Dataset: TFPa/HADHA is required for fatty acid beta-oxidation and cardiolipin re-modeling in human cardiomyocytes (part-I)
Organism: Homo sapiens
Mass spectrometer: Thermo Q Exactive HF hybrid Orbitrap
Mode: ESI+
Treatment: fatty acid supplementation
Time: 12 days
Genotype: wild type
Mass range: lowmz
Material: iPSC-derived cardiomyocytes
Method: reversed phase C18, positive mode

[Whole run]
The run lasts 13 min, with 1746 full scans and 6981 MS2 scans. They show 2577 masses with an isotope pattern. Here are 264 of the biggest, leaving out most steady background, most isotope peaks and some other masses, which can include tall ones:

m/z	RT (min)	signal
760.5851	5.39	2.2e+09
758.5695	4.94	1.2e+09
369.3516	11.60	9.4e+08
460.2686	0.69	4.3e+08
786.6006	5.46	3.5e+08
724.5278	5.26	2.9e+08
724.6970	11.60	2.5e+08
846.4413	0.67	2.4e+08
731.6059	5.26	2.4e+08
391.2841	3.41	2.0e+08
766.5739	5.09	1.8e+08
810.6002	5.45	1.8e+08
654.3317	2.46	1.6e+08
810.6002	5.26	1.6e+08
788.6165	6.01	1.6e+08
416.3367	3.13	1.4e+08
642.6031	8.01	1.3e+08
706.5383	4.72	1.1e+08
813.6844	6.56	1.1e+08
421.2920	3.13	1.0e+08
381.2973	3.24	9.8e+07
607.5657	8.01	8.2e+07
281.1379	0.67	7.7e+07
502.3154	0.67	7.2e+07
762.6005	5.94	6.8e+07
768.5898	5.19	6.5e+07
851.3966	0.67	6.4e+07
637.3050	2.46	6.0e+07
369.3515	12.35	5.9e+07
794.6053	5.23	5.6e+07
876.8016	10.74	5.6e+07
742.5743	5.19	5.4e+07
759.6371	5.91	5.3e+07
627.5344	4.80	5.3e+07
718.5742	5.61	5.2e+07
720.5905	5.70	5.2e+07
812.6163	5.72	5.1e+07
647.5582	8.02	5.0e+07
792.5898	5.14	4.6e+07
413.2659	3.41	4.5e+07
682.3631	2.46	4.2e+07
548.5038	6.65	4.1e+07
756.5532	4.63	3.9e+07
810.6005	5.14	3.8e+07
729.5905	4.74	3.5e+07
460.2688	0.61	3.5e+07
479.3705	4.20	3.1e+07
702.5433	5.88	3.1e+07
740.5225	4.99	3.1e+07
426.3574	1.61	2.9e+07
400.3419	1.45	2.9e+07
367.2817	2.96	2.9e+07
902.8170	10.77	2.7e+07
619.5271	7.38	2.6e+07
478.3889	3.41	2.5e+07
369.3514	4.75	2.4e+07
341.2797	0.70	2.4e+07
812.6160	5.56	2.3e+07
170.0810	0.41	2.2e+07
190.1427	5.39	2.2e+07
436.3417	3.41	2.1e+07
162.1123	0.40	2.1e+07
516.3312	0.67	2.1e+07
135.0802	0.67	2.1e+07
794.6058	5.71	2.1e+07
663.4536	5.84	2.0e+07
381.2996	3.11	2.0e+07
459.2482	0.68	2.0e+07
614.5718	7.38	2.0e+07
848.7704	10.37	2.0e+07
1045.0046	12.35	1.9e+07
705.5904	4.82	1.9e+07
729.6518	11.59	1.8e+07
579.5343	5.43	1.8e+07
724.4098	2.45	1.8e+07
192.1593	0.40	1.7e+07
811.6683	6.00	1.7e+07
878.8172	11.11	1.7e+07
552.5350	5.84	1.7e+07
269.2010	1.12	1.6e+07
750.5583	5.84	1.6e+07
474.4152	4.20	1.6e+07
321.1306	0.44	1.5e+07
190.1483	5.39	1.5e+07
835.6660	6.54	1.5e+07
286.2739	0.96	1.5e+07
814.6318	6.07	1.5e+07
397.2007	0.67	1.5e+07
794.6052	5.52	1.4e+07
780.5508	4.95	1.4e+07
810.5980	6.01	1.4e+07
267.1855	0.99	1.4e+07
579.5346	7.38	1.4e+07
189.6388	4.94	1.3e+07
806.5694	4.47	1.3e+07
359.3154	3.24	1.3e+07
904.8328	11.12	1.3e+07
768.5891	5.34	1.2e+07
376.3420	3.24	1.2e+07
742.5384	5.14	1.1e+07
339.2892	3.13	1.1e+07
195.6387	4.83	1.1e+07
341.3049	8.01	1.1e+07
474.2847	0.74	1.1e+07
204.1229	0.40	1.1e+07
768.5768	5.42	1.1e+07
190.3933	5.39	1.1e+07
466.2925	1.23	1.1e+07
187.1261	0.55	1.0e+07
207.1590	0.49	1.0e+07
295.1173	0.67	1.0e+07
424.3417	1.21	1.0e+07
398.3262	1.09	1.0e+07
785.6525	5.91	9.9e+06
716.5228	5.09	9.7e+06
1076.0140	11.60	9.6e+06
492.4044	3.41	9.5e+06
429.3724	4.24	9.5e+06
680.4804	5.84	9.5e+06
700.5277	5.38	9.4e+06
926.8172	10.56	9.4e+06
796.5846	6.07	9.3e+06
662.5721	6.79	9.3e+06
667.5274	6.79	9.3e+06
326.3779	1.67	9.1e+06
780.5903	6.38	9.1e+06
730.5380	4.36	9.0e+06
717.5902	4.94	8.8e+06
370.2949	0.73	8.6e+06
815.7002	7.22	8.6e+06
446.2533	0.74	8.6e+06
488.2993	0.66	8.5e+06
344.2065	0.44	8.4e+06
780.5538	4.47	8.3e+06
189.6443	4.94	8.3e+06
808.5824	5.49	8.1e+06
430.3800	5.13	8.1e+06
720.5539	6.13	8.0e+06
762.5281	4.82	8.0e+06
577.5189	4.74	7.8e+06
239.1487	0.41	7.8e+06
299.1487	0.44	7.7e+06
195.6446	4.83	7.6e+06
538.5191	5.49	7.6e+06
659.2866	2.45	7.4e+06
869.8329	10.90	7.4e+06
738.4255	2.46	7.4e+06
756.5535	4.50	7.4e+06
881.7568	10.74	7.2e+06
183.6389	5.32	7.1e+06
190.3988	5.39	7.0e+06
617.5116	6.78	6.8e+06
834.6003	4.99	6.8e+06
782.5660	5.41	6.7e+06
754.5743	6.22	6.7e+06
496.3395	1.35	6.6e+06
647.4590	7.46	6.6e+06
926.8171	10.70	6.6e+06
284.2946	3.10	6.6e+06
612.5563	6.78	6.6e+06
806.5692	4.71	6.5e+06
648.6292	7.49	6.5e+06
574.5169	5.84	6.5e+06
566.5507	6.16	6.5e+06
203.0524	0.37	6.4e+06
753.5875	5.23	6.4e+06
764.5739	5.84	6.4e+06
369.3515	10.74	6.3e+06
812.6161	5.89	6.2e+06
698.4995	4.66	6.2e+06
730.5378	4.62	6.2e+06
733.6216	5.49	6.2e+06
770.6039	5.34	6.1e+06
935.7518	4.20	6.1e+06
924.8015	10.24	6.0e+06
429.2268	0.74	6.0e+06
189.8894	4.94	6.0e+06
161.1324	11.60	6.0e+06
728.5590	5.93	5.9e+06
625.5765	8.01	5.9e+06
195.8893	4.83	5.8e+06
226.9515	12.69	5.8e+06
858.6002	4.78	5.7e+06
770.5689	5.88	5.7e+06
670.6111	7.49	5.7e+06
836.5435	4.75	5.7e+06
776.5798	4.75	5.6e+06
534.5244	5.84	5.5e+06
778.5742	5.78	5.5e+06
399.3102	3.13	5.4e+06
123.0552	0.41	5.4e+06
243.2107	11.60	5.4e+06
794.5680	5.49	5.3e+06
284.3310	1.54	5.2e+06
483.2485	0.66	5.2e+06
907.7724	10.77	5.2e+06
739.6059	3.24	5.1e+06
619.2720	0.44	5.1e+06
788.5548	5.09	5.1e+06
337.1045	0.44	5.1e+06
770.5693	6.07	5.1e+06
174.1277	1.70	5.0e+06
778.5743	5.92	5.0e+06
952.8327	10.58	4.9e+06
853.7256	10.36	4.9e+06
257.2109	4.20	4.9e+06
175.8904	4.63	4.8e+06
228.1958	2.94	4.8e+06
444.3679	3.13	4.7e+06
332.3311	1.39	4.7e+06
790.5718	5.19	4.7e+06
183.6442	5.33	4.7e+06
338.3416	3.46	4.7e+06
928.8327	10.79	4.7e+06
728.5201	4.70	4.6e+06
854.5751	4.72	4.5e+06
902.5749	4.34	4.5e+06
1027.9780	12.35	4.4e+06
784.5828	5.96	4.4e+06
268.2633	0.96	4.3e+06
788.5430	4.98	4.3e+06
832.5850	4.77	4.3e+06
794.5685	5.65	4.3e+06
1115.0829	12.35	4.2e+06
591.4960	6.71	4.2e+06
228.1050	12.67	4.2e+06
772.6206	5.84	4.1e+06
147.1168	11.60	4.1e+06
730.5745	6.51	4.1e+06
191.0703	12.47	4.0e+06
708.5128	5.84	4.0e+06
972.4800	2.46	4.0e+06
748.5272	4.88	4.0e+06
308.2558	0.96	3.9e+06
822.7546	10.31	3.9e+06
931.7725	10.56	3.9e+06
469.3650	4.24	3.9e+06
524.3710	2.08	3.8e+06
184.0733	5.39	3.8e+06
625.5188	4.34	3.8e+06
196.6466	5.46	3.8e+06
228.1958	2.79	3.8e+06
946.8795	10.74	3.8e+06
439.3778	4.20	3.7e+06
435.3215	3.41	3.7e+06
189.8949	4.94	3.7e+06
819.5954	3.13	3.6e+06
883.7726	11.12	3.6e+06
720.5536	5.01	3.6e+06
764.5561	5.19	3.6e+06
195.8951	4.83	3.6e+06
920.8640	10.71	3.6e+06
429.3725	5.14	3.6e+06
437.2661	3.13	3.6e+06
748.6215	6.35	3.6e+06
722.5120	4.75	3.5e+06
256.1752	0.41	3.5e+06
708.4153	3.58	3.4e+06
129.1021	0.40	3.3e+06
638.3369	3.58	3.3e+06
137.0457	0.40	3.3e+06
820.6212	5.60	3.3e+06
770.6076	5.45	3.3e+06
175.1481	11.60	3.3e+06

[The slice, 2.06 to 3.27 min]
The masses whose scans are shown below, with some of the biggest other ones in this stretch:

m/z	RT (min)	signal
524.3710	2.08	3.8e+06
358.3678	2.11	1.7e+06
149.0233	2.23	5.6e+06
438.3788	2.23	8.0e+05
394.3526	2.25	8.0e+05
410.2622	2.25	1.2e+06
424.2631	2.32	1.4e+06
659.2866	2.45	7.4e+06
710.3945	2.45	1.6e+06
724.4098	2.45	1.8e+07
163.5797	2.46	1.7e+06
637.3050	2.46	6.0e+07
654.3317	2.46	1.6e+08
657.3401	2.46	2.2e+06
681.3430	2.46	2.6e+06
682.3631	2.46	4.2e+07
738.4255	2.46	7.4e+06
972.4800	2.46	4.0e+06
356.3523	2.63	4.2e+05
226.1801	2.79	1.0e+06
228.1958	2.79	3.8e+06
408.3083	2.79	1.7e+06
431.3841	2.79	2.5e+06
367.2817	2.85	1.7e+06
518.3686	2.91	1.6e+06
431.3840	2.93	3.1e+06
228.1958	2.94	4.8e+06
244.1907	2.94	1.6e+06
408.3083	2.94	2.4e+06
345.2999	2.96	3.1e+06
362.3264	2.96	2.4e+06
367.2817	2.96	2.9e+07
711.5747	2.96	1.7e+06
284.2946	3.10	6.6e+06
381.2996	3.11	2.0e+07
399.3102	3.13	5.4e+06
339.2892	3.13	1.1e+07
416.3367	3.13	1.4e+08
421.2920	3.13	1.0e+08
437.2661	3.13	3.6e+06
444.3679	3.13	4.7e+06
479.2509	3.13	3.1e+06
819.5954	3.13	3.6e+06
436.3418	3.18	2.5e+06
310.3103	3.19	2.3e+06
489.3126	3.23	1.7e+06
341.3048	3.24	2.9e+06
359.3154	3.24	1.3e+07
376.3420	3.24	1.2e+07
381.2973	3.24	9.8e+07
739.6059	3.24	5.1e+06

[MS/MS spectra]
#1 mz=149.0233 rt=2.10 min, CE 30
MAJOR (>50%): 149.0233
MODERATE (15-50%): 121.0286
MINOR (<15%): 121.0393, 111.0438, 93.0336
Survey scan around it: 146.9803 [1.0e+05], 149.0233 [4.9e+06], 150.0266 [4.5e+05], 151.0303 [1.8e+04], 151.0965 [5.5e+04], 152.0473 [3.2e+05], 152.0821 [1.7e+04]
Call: Composition C8H5O3+; not identified further. Estimated probability 1.00.
Peak formulas, by exact mass: 93.0336: C6H5O+ loss of C2O2 | 121.0286: C7H5O2+ loss of CO | 149.0233: C8H5O3+ precursor

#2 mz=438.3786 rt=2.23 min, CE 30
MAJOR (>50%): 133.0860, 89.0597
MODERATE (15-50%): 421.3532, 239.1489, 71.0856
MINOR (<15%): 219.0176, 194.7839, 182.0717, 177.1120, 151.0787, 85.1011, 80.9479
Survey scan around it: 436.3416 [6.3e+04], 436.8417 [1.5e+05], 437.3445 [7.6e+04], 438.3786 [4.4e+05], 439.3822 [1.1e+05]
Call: Likely formula C23H48O6 ([M+NH4]+, ion C23H52NO6+). Estimated probability 0.96. Class: Organooxygen compounds.
Peak formulas, by exact mass: 71.0856: C5H11+ | 85.1011: C6H13+ | 239.1489: C10H23O6+ | 421.3532: C23H49O6+ loss of NH3

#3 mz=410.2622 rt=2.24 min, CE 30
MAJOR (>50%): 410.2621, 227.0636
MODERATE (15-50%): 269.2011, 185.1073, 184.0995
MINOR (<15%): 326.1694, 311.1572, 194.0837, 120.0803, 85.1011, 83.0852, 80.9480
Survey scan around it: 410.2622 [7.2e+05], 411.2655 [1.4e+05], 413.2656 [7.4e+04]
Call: Ion formula probably C25H36N3S+. Estimated probability 0.69.
Peak formulas, by exact mass: 83.0852: C6H11+ | 85.1011: C6H13+ | 184.0995: C12H12N2+• | 185.1073: C12H13N2+ | 227.0636: C13H11N2S+ | 269.2011: C18H25N2+ | 326.1694: C19H24N3S+ loss of C6H12 | 410.2621: C25H36N3S+ precursor

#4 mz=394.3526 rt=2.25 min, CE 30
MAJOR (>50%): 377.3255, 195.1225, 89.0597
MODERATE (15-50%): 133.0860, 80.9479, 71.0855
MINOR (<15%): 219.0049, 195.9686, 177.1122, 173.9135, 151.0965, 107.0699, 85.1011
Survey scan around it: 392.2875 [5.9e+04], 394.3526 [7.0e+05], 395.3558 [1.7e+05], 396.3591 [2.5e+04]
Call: Likely formula C21H44O5 ([M+NH4]+, ion C21H48NO5+). Estimated probability 0.96. Class: Organooxygen compounds.
Peak formulas, by exact mass: 71.0855: C5H11+ | 85.1011: C6H13+ | 107.0699: C4H11O3+ | 151.0965: C6H15O4+ | 195.1225: C8H19O5+ | 377.3255: C21H45O5+ loss of NH3

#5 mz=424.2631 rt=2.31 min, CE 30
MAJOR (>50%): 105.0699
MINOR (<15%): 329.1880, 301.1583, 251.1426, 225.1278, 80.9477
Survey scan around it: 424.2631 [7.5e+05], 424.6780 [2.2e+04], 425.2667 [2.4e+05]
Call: Composition C30H34NO+; not identified further. Estimated probability 1.00.
Candidates for C30H30O [M+NH4]+, with the chance of each: 2,4,5-tris(1-phenylethyl)phenol, CC(c1ccccc1)c1cc(C(C)c2ccccc2)c(C(C)c2ccccc2)cc1O: 23% | 2,3,6-tris(1-phenylethyl)phenol, CC(c1ccccc1)c1ccc(C(C)c2ccccc2)c(C(C)c2ccccc2)c1O: 14% | 2,4,6-tris(1-phenylethyl)phenol, CC(c1ccccc1)c1cc(C(C)c2ccccc2)c(O)c(C(C)c2ccccc2)c1: 8% | 2,3,5-tris(1-phenylethyl)phenol, CC(c1ccccc1)c1cc(O)c(C(C)c2ccccc2)c(C(C)c2ccccc2)c1: 5% | 3,4,5-tris(1-phenylethyl)phenol, CC(c1ccccc1)c1cc(O)cc(C(C)c2ccccc2)c1C(C)c1ccccc1: 4% | not listed: 46%
Peak formulas, by exact mass: 105.0699: C8H9+ | 225.1278: C16H17O+ | 251.1426: C18H19O+ | 301.1583: C22H21O+

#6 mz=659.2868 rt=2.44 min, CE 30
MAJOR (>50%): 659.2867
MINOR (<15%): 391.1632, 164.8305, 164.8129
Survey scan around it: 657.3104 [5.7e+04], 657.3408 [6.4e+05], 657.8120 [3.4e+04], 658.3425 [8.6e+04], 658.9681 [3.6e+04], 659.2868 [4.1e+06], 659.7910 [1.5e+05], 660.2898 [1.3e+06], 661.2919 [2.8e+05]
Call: Ion formula probably C33H50NaO8P2+. Another ion of the same compound would help confirm this.

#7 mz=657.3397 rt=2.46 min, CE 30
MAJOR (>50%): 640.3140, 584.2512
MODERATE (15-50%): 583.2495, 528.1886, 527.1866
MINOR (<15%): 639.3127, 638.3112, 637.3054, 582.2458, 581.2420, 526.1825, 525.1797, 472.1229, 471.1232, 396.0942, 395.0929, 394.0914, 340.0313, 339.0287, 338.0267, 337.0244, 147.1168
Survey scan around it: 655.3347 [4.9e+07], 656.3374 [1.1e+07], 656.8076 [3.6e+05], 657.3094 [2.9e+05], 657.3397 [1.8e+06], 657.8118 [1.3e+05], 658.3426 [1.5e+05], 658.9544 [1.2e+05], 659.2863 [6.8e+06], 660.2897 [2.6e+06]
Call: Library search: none. Formula: undetermined. Mass differences fit NH3 to 640.3140.

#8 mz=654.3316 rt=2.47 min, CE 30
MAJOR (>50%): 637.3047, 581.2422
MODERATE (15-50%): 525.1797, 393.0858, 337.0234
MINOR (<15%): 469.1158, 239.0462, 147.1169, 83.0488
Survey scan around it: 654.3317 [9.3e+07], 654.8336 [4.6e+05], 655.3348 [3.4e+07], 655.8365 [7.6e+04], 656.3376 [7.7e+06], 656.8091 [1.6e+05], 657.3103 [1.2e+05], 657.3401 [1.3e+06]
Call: Appears at about the same time as scan 6, and the two masses fit one molecule, C33H50O8P2, as [M+Na]+ there and [M+NH4]+ here. Tentatively CC(C)(C)c1ccc(OP2(=O)OCC3(CO2)COP(=O)(Oc2ccc(C(C)(C)C)cc2C(C)(C)C)OC3)c(C(C)(C)C)c1 (C33H50O8P2, [M+NH4]+). Estimated probability 0.62.
Candidates for C33H50O8P2 [M+NH4]+, with the chance of each: CC(C)(C)c1ccc(OP2(=O)OCC3(CO2)COP(=O)(Oc2ccc(C(C)(C)C)cc2C(C)(C)C)OC3)c(C(C)(C)C)c1: 62% | not listed: 38%
Peak formulas, by exact mass: 147.1169: C11H15+ | 337.0234: C11H15O8P2+ | 393.0858: C15H23O8P2+ | 525.1797: C25H35O8P2+ | 581.2422: C29H43O8P2+ loss of C4H11N | 637.3047: C33H51O8P2+ loss of NH3

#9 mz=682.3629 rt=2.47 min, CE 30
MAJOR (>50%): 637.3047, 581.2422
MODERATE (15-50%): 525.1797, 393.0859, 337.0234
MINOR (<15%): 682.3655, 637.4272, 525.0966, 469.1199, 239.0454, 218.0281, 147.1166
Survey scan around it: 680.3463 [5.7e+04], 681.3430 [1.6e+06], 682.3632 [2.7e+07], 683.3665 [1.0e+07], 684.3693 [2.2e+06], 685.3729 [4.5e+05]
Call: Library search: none. Formula: undetermined. Mass differences fit C2H7N to 637.3047. By mass alone: 147.1166 C11H15+.

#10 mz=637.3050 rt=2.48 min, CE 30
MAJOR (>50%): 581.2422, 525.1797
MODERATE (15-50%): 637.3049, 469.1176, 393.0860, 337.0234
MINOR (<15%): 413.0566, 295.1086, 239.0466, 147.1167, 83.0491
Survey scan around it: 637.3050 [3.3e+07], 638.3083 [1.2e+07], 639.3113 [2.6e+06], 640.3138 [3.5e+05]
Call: Comes out with scan 8, and the two masses fit one molecule, C33H50O8P2, as [M+NH4]+ there and [M+H]+ here. Tentatively CC(C)(C)c1ccc(OP2(=O)OCC3(CO2)COP(=O)(Oc2ccc(C(C)(C)C)cc2C(C)(C)C)OC3)c(C(C)(C)C)c1 (C33H50O8P2, [M+H]+). Estimated probability 0.65. Class: Organic phosphoric acids and derivatives.
Candidates for C33H50O8P2 [M+H]+, with the chance of each: CC(C)(C)c1ccc(OP2(=O)OCC3(CO2)COP(=O)(Oc2ccc(C(C)(C)C)cc2C(C)(C)C)OC3)c(C(C)(C)C)c1: 65% | not listed: 35%
Peak formulas, by exact mass: 83.0491: C5H7O+ | 147.1167: C11H15+ | 239.0466: C11H12O4P+ | 337.0234: C11H15O8P2+ | 393.0860: C15H23O8P2+ | 469.1176: C21H27O8P2+ | 525.1797: C25H35O8P2+ | 581.2422: C29H43O8P2+ loss of C4H8 | 637.3049: C33H51O8P2+ precursor

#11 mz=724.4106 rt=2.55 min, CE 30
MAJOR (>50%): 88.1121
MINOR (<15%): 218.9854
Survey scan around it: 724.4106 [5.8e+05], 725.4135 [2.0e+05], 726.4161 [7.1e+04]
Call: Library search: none. Ranked ion formulas (unconfirmed): C34H62NO15+, score 0.59. By mass alone: 88.1121 C5H14N+.

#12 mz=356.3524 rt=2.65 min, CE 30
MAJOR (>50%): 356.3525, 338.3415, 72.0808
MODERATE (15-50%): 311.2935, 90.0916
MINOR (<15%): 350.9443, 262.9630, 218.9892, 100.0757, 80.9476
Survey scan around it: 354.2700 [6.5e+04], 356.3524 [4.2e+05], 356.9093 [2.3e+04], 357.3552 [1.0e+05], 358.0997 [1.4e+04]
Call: Likely formula C22H45NO2 ([M+H]+, ion C22H46NO2+). Estimated probability 0.99. Class: Fatty Acyls.
Peak formulas, by exact mass: 72.0808: C4H10N+ | 90.0916: C4H12NO+ | 100.0757: C5H10NO+ | 311.2935: C20H39O2+ loss of C2H7N | 338.3415: C22H44NO+ loss of H2O | 356.3525: C22H46NO2+ precursor

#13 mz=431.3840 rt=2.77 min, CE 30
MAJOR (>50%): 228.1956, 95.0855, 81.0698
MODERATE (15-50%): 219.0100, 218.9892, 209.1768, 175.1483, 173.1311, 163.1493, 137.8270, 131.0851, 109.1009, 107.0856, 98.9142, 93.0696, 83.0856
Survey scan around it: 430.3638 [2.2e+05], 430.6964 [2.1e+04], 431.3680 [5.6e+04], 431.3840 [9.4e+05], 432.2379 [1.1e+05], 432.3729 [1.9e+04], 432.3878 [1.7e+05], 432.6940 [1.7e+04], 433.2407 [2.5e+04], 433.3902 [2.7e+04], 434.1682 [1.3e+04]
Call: Formula only (level 4): ion C24H51N2O4+; adduct uncertain.
Peak formulas, by exact mass: 81.0698: C6H9+ | 83.0856: C6H11+ | 93.0696: C7H9+ | 95.0855: C7H11+ | 107.0856: C8H11+ | 109.1009: C8H13+ | 131.0851: C10H11+ | 175.1483: C13H19+ | 228.1956: C13H26NO2+

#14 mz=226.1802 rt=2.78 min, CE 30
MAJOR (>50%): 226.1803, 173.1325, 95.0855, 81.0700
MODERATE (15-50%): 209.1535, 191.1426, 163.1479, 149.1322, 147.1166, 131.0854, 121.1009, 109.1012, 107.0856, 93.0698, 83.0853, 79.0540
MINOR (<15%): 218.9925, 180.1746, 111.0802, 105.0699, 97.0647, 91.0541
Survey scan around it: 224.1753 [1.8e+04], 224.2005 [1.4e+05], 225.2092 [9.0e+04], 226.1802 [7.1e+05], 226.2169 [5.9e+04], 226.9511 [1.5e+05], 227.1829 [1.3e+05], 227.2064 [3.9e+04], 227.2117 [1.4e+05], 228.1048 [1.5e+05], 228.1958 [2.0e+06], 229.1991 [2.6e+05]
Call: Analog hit: Brassylic acid | O=C(O)CCCCCCCCCCCC(=O)O | [M+H-H2O]+ | delta -0.9840 | +HN -O. 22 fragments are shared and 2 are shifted. Ion formula C13H24NO2+. Reads as O replaced by NH (such as acid to amide). Treat the relationship as a lead only.
Peak formulas, by exact mass: 79.0540: C6H7+ | 81.0700: C6H9+ | 83.0853: C6H11+ | 91.0541: C7H7+ | 93.0698: C7H9+ | 95.0855: C7H11+ | 97.0647: C6H9O+ | 105.0699: C8H9+ | 107.0856: C8H11+ | 109.1012: C8H13+ | 111.0802: C7H11O+ | 121.1009: C9H13+ | 131.0854: C10H11+ | 147.1166: C11H15+ | 149.1322: C11H17+ loss of C2H7NO2 | 163.1479: C12H19+ loss of CH5NO2 | 173.1325: C13H17+ loss of 2 H2O + NH3 | 180.1746: C12H22N+ loss of CH2O2 | 191.1426: C13H19O+ loss of H2O + NH3 | 209.1535: C13H21O2+ loss of NH3 | 226.1803: C13H24NO2+ precursor

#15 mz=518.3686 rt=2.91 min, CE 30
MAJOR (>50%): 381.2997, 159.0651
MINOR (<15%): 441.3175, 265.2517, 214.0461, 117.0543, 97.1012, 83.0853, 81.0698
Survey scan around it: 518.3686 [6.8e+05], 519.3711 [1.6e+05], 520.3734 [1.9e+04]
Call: Tentatively 2,3-diacetyloxypropyl 12-acetyloxyoctadecanoate, CCCCCCC(CCCCCCCCCCC(=O)OCC(COC(C)=O)OC(C)=O)OC(C)=O or a related isomer (C27H48O8, [M+NH4]+). Estimated probability 0.52.
Candidates for C27H48O8 [M+NH4]+, with the chance of each: 2,3-diacetyloxypropyl 12-acetyloxyoctadecanoate, CCCCCCC(CCCCCCCCCCC(=O)OCC(COC(C)=O)OC(C)=O)OC(C)=O: 39% | 1,3-diacetyloxypropan-2-yl 12-acetyloxyoctadecanoate, CCCCCCC(CCCCCCCCCCC(=O)OC(COC(C)=O)COC(C)=O)OC(C)=O: 7% | 2,3-diacetyloxypropyl 10-acetyloxyoctadecanoate, CCCCCCCCC(CCCCCCCCC(=O)OCC(COC(C)=O)OC(C)=O)OC(C)=O: 4% | not listed: 50%
Peak formulas, by exact mass: 159.0651: C7H11O4+ | 265.2517: C18H33O+ | 381.2997: C23H41O4+

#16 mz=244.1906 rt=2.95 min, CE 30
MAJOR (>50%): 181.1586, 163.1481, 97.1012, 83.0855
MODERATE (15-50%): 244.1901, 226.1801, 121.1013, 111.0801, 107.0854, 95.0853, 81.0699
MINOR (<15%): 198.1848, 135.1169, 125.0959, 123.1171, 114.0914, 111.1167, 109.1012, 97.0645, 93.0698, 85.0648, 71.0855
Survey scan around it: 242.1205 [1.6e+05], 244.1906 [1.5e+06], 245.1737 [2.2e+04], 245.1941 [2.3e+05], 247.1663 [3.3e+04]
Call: Composition C13H26NO3+; not identified further. Estimated probability 1.00.
Peak formulas, by exact mass: 71.0855: C5H11+ | 81.0699: C6H9+ | 83.0855: C6H11+ | 85.0648: C5H9O+ | 93.0698: C7H9+ | 95.0853: C7H11+ | 97.0645: C6H9O+ | 97.1012: C7H13+ | 107.0854: C8H11+ | 109.1012: C8H13+ | 111.0801: C7H11O+ | 111.1167: C8H15+ | 114.0914: C6H12NO+ | 121.1013: C9H13+ | 123.1171: C9H15+ | 125.0959: C8H13O+ | 135.1169: C10H15+ | 163.1481: C12H19+ | 181.1586: C12H21O+ loss of CH5NO2 | 198.1848: C12H24NO+ loss of CH2O2 | 226.1801: C13H24NO2+ loss of H2O | 244.1901: C13H26NO3+ precursor

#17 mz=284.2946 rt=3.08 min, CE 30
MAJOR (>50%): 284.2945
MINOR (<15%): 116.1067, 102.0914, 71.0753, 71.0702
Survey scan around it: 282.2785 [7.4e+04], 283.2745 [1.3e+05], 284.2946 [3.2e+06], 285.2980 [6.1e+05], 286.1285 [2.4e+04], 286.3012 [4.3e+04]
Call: Likely formula C18H37NO ([M+H]+, ion C18H38NO+).

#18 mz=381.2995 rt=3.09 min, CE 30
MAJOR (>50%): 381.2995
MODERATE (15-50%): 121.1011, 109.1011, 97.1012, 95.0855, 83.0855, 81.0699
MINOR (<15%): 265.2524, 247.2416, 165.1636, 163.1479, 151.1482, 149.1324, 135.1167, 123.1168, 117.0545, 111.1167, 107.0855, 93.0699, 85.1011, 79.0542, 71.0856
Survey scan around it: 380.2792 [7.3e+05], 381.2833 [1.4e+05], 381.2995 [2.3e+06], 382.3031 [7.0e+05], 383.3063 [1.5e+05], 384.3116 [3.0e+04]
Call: Composition C23H41O4+; not identified further. Estimated probability 1.00. Class: Glycerolipids.
Peak formulas, by exact mass: 71.0856: C5H11+ | 79.0542: C6H7+ | 81.0699: C6H9+ | 83.0855: C6H11+ | 85.1011: C6H13+ | 93.0699: C7H9+ | 95.0855: C7H11+ | 97.1012: C7H13+ | 107.0855: C8H11+ | 109.1011: C8H13+ | 111.1167: C8H15+ | 117.0545: C5H9O3+ | 121.1011: C9H13+ | 123.1168: C9H15+ | 135.1167: C10H15+ | 149.1324: C11H17+ | 151.1482: C11H19+ | 163.1479: C12H19+ | 165.1636: C12H21+ | 247.2416: C18H31+ | 265.2524: C18H33O+ | 381.2995: C23H41O4+ precursor

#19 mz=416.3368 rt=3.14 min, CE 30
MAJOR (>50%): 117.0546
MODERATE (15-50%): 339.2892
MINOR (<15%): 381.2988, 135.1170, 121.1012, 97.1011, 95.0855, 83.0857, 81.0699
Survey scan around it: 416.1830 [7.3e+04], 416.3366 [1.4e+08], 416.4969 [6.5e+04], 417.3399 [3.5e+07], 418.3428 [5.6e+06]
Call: Composition C23H46NO5+; not identified further. Estimated probability 1.00. Class: Glycerolipids.
Peak formulas, by exact mass: 83.0857: C6H11+ | 117.0546: C5H9O3+ | 339.2892: C21H39O3+ loss of C2H7NO2 | 381.2988: C23H41O4+ loss of H2O + NH3

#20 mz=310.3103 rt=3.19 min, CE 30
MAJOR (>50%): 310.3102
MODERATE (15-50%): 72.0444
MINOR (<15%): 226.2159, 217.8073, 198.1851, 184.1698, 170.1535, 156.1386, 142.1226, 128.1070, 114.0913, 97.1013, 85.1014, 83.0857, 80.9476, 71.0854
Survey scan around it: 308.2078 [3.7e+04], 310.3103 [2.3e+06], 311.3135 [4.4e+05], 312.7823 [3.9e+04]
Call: Likely the lipid FA 18:1 amide of dimethylamine (C20H39NO, [M+H]+). Estimated probability 0.76.
Peak formulas, by exact mass: 71.0854: C5H11+ | 72.0444: C3H6NO+ | 83.0857: C6H11+ | 97.1013: C7H13+ | 114.0913: C6H12NO+ | 128.1070: C7H14NO+ | 142.1226: C8H16NO+ | 156.1386: C9H18NO+ | 170.1535: C10H20NO+ | 184.1698: C11H22NO+ | 310.3102: C20H40NO+ precursor

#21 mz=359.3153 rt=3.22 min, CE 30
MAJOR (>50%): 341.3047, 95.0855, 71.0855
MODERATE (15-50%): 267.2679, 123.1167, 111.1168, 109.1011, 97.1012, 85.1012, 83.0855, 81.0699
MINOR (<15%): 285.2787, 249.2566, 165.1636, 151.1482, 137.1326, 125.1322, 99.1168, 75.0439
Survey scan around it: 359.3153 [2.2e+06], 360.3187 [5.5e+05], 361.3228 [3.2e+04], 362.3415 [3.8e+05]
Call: Tentative: MG 18:0 (C21H42O4, [M+H]+). Compound class: monoacylglycerol.
Peak formulas, by exact mass: 71.0855: C5H11+ | 75.0439: C3H7O2+ | 81.0699: C6H9+ | 83.0855: C6H11+ | 85.1012: C6H13+ | 95.0855: C7H11+ | 97.1012: C7H13+ | 99.1168: C7H15+ | 109.1011: C8H13+ | 111.1168: C8H15+ | 123.1167: C9H15+ | 125.1322: C9H17+ | 137.1326: C10H17+ | 151.1482: C11H19+ | 165.1636: C12H21+ | 267.2679: C18H35O+ loss of C3H8O3 | 285.2787: C18H37O2+ loss of C3H6O2 | 341.3047: C21H41O3+ loss of H2O

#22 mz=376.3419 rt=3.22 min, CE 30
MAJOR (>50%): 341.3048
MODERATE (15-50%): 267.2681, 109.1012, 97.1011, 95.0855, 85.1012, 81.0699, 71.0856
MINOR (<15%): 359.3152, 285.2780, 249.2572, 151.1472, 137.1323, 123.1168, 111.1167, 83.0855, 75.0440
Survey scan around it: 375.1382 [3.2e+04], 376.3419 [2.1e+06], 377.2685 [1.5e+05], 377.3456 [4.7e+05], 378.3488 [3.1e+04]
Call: Elutes with scan 21, and together they fit one molecule, C21H42O4, as [M+H]+ there and [M+NH4]+ here. Lipid MG 18:0 (C21H42O4, [M+NH4]+), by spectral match. Compound class: monoacylglycerol.
Peak formulas, by exact mass: 71.0856: C5H11+ | 75.0440: C3H7O2+ | 81.0699: C6H9+ | 83.0855: C6H11+ | 85.1012: C6H13+ | 95.0855: C7H11+ | 97.1011: C7H13+ | 109.1012: C8H13+ | 111.1167: C8H15+ | 123.1168: C9H15+ | 137.1323: C10H17+ | 151.1472: C11H19+ | 249.2572: C18H33+ | 267.2681: C18H35O+ | 285.2780: C18H37O2+ loss of C3H9NO2 | 341.3048: C21H41O3+ loss of H2O + NH3

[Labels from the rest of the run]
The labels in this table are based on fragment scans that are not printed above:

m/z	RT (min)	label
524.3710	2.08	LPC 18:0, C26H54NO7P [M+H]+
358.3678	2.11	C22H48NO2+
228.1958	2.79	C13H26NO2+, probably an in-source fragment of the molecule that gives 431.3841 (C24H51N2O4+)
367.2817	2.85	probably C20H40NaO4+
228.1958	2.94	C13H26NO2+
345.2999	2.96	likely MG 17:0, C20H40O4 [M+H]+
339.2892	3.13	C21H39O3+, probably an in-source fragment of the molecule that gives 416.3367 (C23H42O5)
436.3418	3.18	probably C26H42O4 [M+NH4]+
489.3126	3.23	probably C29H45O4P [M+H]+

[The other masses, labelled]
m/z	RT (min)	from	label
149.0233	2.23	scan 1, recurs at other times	C8H5O3+ (perhaps background, or a peak's tail)
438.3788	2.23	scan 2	probably C23H48O6 [M+NH4]+
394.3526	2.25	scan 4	probably C21H44O5 [M+NH4]+
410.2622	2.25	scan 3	tentatively C25H36N3S+
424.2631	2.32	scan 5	C30H34NO+
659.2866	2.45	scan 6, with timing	probably [M+Na]+ of the molecule that gives 654.3317 (C33H50O8P2), usually a lab contaminant
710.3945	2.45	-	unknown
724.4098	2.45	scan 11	unknown
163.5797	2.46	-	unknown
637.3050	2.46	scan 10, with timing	probably [M+H]+ of the molecule that gives 654.3317 (C33H50O8P2), usually a lab contaminant
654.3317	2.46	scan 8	tentatively CC(C)(C)c1ccc(OP2(=O)OCC3(CO2)COP(=O)(Oc2ccc(C(C)(C)C)cc2C(C)(C)C)OC3)c(C(C)(C)C)c1, C33H50O8P2 [M+NH4]+, usually a lab contaminant
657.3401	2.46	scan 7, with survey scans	probably an isotope peak of 654.3317
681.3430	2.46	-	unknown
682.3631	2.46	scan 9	unknown
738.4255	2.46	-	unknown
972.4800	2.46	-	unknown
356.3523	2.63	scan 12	probably C22H45NO2 [M+H]+
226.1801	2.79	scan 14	C13H24NO2+
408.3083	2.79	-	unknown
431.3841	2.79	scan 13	C24H51N2O4+
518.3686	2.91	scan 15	tentatively 2,3-diacetyloxypropyl 12-acetyloxyoctadecanoate or an isomer, C27H48O8 [M+NH4]+
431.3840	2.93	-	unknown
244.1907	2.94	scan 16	C13H26NO3+
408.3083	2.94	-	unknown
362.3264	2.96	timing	probably [M+NH4]+ of the molecule that gives 345.2999 (likely MG 17:0)
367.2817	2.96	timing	probably [M+Na]+ of the molecule that gives 345.2999 (likely MG 17:0)
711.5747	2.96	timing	probably [2M+Na]+ of the molecule that gives 345.2999 (likely MG 17:0)
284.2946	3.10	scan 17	probably C18H37NO [M+H]+
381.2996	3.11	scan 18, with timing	probably [M+H-H2O]+ of the molecule that gives 416.3367 (C23H42O5)
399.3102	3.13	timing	probably [M+H]+ of the molecule that gives 416.3367 (C23H42O5)
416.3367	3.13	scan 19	C23H46NO5+, which with 399.3102, 421.2920, 437.2661, 381.2996, 819.5954 and 339.2892 fits [M+NH4]+ of C23H42O5
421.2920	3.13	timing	probably [M+Na]+ of the molecule that gives 416.3367 (C23H42O5)
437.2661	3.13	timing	probably [M+K]+ of the molecule that gives 416.3367 (C23H42O5)
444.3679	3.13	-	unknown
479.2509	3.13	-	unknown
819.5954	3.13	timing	probably [2M+Na]+ of the molecule that gives 416.3367 (C23H42O5)
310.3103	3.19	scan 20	likely FA 18:1 amide of dimethylamine, C20H39NO [M+H]+, usually a lab contaminant
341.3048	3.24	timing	probably [M+H-H2O]+ of the molecule that gives 376.3420 (putatively MG 18:0)
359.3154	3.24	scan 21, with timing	probably [M+H]+ of the molecule that gives 376.3420 (putatively MG 18:0)
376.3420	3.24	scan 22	putatively MG 18:0, C21H42O4 [M+NH4]+
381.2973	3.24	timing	probably [M+Na]+ of the molecule that gives 376.3420 (putatively MG 18:0)
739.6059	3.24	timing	probably [2M+Na]+ of the molecule that gives 376.3420 (putatively MG 18:0)

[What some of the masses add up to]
- At 2.46 min, 3 masses probably come from one molecule, tentatively CC(C)(C)c1ccc(OP2(=O)OCC3(CO2)COP(=O)(Oc2ccc(C(C)(C)C)cc2C(C)(C)C)OC3)c(C(C)(C)C)c1 (C33H50O8P2), usually a lab contaminant: 654.3317 [M+NH4]+, 637.3050 [M+H]+ and 659.2866 [M+Na]+.
- At 2.96 min, 4 masses probably come from one molecule, likely MG 17:0 (C20H40O4): 345.2999 [M+H]+, 367.2817 [M+Na]+, 362.3264 [M+NH4]+ and 711.5747 [2M+Na]+.
- At 3.13 min, 7 masses probably come from one molecule, C23H42O5: 416.3367 [M+NH4]+, 399.3102 [M+H]+, 421.2920 [M+Na]+, 437.2661 [M+K]+, 381.2996 [M+H-H2O]+, 819.5954 [2M+Na]+ and 339.2892 fragment.
- At 3.24 min, 5 masses probably come from one molecule, putatively MG 18:0 (C21H42O4): 376.3420 [M+NH4]+, 359.3154 [M+H]+, 381.2973 [M+Na]+, 341.3048 [M+H-H2O]+ and 739.6059 [2M+Na]+.